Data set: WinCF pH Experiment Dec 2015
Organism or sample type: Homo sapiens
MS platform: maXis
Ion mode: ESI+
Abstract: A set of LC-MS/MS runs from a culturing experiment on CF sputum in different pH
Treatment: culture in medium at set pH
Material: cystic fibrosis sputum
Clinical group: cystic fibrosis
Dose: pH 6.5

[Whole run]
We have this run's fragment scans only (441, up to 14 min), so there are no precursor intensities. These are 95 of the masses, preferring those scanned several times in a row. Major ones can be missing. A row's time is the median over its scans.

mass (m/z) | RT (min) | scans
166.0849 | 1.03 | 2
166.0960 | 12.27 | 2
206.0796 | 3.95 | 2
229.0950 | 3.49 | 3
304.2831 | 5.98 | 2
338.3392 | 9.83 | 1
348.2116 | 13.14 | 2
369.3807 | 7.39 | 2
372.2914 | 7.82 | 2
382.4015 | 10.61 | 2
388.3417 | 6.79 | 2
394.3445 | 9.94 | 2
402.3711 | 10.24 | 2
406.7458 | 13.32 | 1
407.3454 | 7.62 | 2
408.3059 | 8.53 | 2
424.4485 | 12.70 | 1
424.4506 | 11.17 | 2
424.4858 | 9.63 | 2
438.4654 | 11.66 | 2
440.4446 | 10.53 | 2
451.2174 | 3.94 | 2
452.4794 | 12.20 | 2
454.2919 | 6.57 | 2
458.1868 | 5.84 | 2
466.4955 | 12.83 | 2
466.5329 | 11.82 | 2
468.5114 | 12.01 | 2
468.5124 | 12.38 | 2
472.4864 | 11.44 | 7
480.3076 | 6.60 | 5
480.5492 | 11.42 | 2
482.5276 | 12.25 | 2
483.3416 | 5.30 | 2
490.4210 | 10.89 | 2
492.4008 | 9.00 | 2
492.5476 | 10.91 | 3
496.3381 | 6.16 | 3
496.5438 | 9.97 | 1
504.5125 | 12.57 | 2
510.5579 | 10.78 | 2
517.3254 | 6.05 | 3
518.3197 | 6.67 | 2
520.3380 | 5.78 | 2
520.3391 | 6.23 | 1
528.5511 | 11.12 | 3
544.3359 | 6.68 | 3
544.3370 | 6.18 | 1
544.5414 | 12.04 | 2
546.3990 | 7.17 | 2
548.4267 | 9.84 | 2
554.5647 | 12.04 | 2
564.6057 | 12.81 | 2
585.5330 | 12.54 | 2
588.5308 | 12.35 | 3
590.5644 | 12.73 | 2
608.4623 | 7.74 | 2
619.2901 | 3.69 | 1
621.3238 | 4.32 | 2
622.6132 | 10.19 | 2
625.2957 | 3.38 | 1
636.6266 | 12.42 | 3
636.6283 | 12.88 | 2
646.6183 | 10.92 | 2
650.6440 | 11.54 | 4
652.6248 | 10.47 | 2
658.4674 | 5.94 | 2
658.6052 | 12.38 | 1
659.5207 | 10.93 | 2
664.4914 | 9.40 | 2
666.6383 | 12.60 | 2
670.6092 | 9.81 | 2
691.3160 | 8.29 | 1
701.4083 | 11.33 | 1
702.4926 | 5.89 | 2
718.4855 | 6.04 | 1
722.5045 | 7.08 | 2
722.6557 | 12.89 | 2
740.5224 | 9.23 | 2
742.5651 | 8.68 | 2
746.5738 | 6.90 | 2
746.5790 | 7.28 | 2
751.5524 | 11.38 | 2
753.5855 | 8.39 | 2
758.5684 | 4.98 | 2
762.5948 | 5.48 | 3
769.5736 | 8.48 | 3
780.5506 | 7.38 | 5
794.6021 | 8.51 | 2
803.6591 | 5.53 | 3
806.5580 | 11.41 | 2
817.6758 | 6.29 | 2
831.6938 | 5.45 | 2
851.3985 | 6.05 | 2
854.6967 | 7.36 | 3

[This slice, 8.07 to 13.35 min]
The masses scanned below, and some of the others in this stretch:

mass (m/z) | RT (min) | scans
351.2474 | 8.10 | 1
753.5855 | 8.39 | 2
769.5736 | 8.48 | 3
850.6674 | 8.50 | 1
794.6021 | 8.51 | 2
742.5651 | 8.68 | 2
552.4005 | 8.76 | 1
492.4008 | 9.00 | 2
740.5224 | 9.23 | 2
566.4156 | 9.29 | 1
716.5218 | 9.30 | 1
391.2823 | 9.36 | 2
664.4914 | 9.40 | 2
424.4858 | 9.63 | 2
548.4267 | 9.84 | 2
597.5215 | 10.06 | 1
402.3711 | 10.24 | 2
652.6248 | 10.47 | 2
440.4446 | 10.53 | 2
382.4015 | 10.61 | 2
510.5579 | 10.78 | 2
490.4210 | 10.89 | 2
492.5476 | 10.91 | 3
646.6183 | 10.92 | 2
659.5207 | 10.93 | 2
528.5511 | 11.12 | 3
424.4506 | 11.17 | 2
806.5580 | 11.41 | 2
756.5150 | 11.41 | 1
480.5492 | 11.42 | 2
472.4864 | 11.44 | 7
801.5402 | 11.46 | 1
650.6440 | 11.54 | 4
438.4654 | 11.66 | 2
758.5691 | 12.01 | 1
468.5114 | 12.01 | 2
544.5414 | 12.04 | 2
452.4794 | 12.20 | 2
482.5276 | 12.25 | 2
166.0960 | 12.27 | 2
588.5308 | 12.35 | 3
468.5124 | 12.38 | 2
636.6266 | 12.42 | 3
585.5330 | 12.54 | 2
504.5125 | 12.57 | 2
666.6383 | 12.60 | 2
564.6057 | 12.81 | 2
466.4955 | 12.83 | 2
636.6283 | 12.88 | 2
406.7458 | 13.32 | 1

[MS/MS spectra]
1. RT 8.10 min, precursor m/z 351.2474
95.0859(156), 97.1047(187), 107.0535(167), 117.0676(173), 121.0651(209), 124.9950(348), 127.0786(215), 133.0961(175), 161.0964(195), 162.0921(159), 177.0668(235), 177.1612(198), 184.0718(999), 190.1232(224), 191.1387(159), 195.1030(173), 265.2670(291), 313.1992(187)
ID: Low-mass fragments fit 133.0961 C5H13N2O2+, 121.0651 C8H9O+, 95.0859 C7H11+.

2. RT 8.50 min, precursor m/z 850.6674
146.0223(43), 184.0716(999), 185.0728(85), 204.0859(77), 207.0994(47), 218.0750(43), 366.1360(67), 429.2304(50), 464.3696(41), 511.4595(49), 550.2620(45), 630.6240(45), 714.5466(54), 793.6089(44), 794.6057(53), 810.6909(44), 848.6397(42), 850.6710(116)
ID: Probably PC O-42:5, C50H92NO7P, as [M+H]+.

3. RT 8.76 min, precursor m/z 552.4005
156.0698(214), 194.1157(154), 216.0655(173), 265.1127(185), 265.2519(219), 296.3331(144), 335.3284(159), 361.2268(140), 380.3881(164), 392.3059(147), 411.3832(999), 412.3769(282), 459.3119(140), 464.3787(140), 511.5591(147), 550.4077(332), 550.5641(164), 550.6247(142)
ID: Lipid: LPE 23:0 (C28H58NO7P, [M+H]+).

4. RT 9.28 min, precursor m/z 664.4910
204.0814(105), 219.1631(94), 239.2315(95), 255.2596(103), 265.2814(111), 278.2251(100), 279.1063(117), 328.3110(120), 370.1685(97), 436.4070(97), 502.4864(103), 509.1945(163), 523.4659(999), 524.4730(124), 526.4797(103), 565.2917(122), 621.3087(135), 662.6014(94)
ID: Level 3: PE 30:0 | C35H70NO8P | [M+H]+.

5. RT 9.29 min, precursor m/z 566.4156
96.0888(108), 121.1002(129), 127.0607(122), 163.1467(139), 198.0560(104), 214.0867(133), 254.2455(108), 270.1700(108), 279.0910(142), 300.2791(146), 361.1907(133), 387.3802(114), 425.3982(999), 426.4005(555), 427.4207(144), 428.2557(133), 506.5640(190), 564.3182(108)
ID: [M+H]+ of LPE 24:0, C29H60NO7P (rule-based lipid annotation).

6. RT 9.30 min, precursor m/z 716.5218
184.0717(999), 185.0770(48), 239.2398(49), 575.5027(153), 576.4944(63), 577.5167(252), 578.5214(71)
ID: Ion formula C39H75NO8P+; adduct and structure open. Class: Glycerophospholipids.

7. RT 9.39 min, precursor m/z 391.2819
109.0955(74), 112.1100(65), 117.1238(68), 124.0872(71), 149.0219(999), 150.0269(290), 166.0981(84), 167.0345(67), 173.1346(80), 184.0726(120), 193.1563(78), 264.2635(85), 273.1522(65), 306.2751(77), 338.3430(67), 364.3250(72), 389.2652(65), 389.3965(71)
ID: Likely formula C24H38O4 ([M+H]+, ion C24H39O4+). Class: Benzene and substituted derivatives.
Chance of each structure for C24H38O4 [M+H]+:
Dioctyl Phthalate, CCCCCCCCOC(=O)c1ccccc1C(=O)OCCCCCCCC (6%)
Di-n-2-propylpentylphthalate, CCCC(CCC)COC(=O)c1ccccc1C(=O)OCC(CCC)CCC (5%)
something else (89%)

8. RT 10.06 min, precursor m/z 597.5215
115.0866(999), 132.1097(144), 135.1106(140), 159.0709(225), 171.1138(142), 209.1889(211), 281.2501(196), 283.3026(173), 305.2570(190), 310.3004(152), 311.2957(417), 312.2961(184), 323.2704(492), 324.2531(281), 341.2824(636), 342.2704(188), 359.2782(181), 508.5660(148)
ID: Best ion formula, uncertain: C40H69O3+. Some main peaks are unassigned, so the spectrum may be mixed.

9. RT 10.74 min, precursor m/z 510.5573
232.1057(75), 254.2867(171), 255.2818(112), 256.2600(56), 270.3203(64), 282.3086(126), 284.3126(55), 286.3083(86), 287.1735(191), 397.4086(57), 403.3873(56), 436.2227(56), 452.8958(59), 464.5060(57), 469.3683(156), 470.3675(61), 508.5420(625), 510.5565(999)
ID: Best ion formula, uncertain: C34H72NO+.

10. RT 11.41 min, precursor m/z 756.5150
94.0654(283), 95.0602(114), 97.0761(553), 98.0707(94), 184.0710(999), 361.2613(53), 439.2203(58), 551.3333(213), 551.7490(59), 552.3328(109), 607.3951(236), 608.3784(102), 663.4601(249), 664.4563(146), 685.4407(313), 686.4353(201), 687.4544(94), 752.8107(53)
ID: A weak lead: PS 35:2, C41H76NO10P, [M+H-H2O]+.

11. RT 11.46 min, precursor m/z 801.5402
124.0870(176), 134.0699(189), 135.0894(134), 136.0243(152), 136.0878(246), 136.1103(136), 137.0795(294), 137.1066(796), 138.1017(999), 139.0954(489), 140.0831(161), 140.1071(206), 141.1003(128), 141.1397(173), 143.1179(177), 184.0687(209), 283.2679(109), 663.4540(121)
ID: Low-mass fragments fit 143.1179 C7H15N2O+, 140.1071 C8H14NO+, 137.1066 C8H13N2+.

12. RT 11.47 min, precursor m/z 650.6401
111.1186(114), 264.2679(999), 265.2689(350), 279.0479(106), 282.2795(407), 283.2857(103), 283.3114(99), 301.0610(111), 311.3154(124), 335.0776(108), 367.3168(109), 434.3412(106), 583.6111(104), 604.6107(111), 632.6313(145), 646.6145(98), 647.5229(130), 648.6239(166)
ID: Lipid: Cer 18:1;O2/24:0 (C42H83NO3, [M+H]+).

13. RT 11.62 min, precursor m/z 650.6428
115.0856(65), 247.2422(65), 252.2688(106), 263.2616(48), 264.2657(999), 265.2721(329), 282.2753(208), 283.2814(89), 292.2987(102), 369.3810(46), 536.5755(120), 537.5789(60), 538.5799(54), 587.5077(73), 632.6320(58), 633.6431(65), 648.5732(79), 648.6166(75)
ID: Cer 18:1;O2/24:0, C42H83NO3, [M+H]+; ceramide by its class-specific fragments.

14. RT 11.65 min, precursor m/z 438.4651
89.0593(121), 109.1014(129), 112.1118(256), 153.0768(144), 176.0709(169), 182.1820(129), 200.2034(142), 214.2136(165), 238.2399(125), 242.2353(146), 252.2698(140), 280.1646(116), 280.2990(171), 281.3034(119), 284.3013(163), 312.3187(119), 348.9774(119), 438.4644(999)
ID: Best ion formula, uncertain: C29H60NO+. Some main peaks are unassigned, so the spectrum may be mixed.

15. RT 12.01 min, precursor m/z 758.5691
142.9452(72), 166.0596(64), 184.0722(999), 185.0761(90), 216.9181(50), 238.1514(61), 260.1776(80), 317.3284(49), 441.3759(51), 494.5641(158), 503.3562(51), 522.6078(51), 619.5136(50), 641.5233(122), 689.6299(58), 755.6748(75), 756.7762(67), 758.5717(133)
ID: Lipid: PC 34:2 (C42H80NO8P, [M+H]+).

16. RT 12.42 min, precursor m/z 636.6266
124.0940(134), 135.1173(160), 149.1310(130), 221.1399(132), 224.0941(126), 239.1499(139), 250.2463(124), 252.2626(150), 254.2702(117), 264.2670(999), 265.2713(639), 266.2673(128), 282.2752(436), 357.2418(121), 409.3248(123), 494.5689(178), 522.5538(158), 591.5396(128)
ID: ceramide; Cer 18:1;O2/23:0; C41H81NO3; [M+H]+.

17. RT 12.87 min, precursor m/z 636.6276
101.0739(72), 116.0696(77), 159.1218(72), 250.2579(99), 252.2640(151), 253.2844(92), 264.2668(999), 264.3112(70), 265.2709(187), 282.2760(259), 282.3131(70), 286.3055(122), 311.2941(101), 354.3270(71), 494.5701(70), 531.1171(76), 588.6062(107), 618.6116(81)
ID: Fragments are those of a ceramide. Mass fits Cer 18:1;O2/23:0, C41H81NO3, as [M+H]+.

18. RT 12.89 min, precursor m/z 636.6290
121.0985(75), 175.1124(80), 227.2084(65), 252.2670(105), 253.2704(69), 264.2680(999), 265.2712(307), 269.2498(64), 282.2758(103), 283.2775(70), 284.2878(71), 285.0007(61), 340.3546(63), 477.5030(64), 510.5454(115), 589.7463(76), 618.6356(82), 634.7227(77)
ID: [M+H]+ of Cer 18:1;O2/23:0, C41H81NO3 (rule-based lipid annotation).

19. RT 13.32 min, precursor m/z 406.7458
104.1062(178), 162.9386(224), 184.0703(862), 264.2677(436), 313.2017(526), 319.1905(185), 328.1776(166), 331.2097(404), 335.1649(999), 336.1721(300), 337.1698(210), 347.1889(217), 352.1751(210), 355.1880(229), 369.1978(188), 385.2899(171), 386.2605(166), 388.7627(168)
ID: Low-mass fragments fit 104.1062 C5H14NO+. Possible markers: 104.1062 (choline).

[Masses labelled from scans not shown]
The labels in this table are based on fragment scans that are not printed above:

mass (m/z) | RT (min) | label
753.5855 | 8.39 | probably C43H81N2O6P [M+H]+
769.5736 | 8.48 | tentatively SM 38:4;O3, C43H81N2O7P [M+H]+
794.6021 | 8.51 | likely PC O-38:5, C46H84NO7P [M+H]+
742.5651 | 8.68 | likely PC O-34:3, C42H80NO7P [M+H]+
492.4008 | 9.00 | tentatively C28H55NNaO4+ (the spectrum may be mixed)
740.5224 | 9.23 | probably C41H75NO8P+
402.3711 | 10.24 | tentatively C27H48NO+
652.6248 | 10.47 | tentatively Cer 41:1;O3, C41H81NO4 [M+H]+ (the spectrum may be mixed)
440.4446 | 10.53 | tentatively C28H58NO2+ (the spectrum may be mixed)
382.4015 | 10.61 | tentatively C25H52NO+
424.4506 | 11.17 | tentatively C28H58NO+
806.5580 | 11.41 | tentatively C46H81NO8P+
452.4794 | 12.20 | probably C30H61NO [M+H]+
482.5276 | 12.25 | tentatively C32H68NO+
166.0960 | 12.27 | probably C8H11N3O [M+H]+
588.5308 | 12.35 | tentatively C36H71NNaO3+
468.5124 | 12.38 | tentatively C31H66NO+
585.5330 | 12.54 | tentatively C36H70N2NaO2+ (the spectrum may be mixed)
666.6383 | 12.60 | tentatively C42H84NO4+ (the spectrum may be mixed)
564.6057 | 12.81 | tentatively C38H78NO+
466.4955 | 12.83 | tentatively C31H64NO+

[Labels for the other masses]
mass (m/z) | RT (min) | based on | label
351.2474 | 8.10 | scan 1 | unassigned
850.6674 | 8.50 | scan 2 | likely PC O-42:5, C50H92NO7P [M+H]+
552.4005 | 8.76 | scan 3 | LPE 23:0, C28H58NO7P [M+H]+
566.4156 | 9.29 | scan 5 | LPE 24:0, C29H60NO7P [M+H]+
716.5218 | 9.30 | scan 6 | C39H75NO8P+
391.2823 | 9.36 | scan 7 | probably C24H38O4 [M+H]+
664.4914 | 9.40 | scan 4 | PE 30:0, C35H70NO8P [M+H]+
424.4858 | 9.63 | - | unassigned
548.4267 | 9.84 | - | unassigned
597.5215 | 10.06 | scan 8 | tentatively C40H69O3+ (the spectrum may be mixed)
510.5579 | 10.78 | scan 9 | tentatively C34H72NO+
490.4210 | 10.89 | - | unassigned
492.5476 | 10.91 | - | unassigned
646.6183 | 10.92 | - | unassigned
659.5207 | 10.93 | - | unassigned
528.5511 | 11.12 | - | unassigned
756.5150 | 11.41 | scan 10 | tentatively PS 35:2, C41H76NO10P [M+H-H2O]+
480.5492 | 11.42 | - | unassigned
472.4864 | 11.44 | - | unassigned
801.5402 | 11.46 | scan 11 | unassigned
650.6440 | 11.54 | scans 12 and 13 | Cer 18:1;O2/24:0, C42H83NO3 [M+H]+
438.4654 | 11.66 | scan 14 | tentatively C29H60NO+ (the spectrum may be mixed)
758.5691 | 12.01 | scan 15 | PC 34:2, C42H80NO8P [M+H]+
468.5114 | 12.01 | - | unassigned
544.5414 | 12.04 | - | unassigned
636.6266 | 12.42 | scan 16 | Cer 18:1;O2/23:0, C41H81NO3 [M+H]+
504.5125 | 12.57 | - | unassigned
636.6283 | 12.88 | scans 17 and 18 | Cer 18:1;O2/23:0, C41H81NO3 [M+H]+
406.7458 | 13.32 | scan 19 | unassigned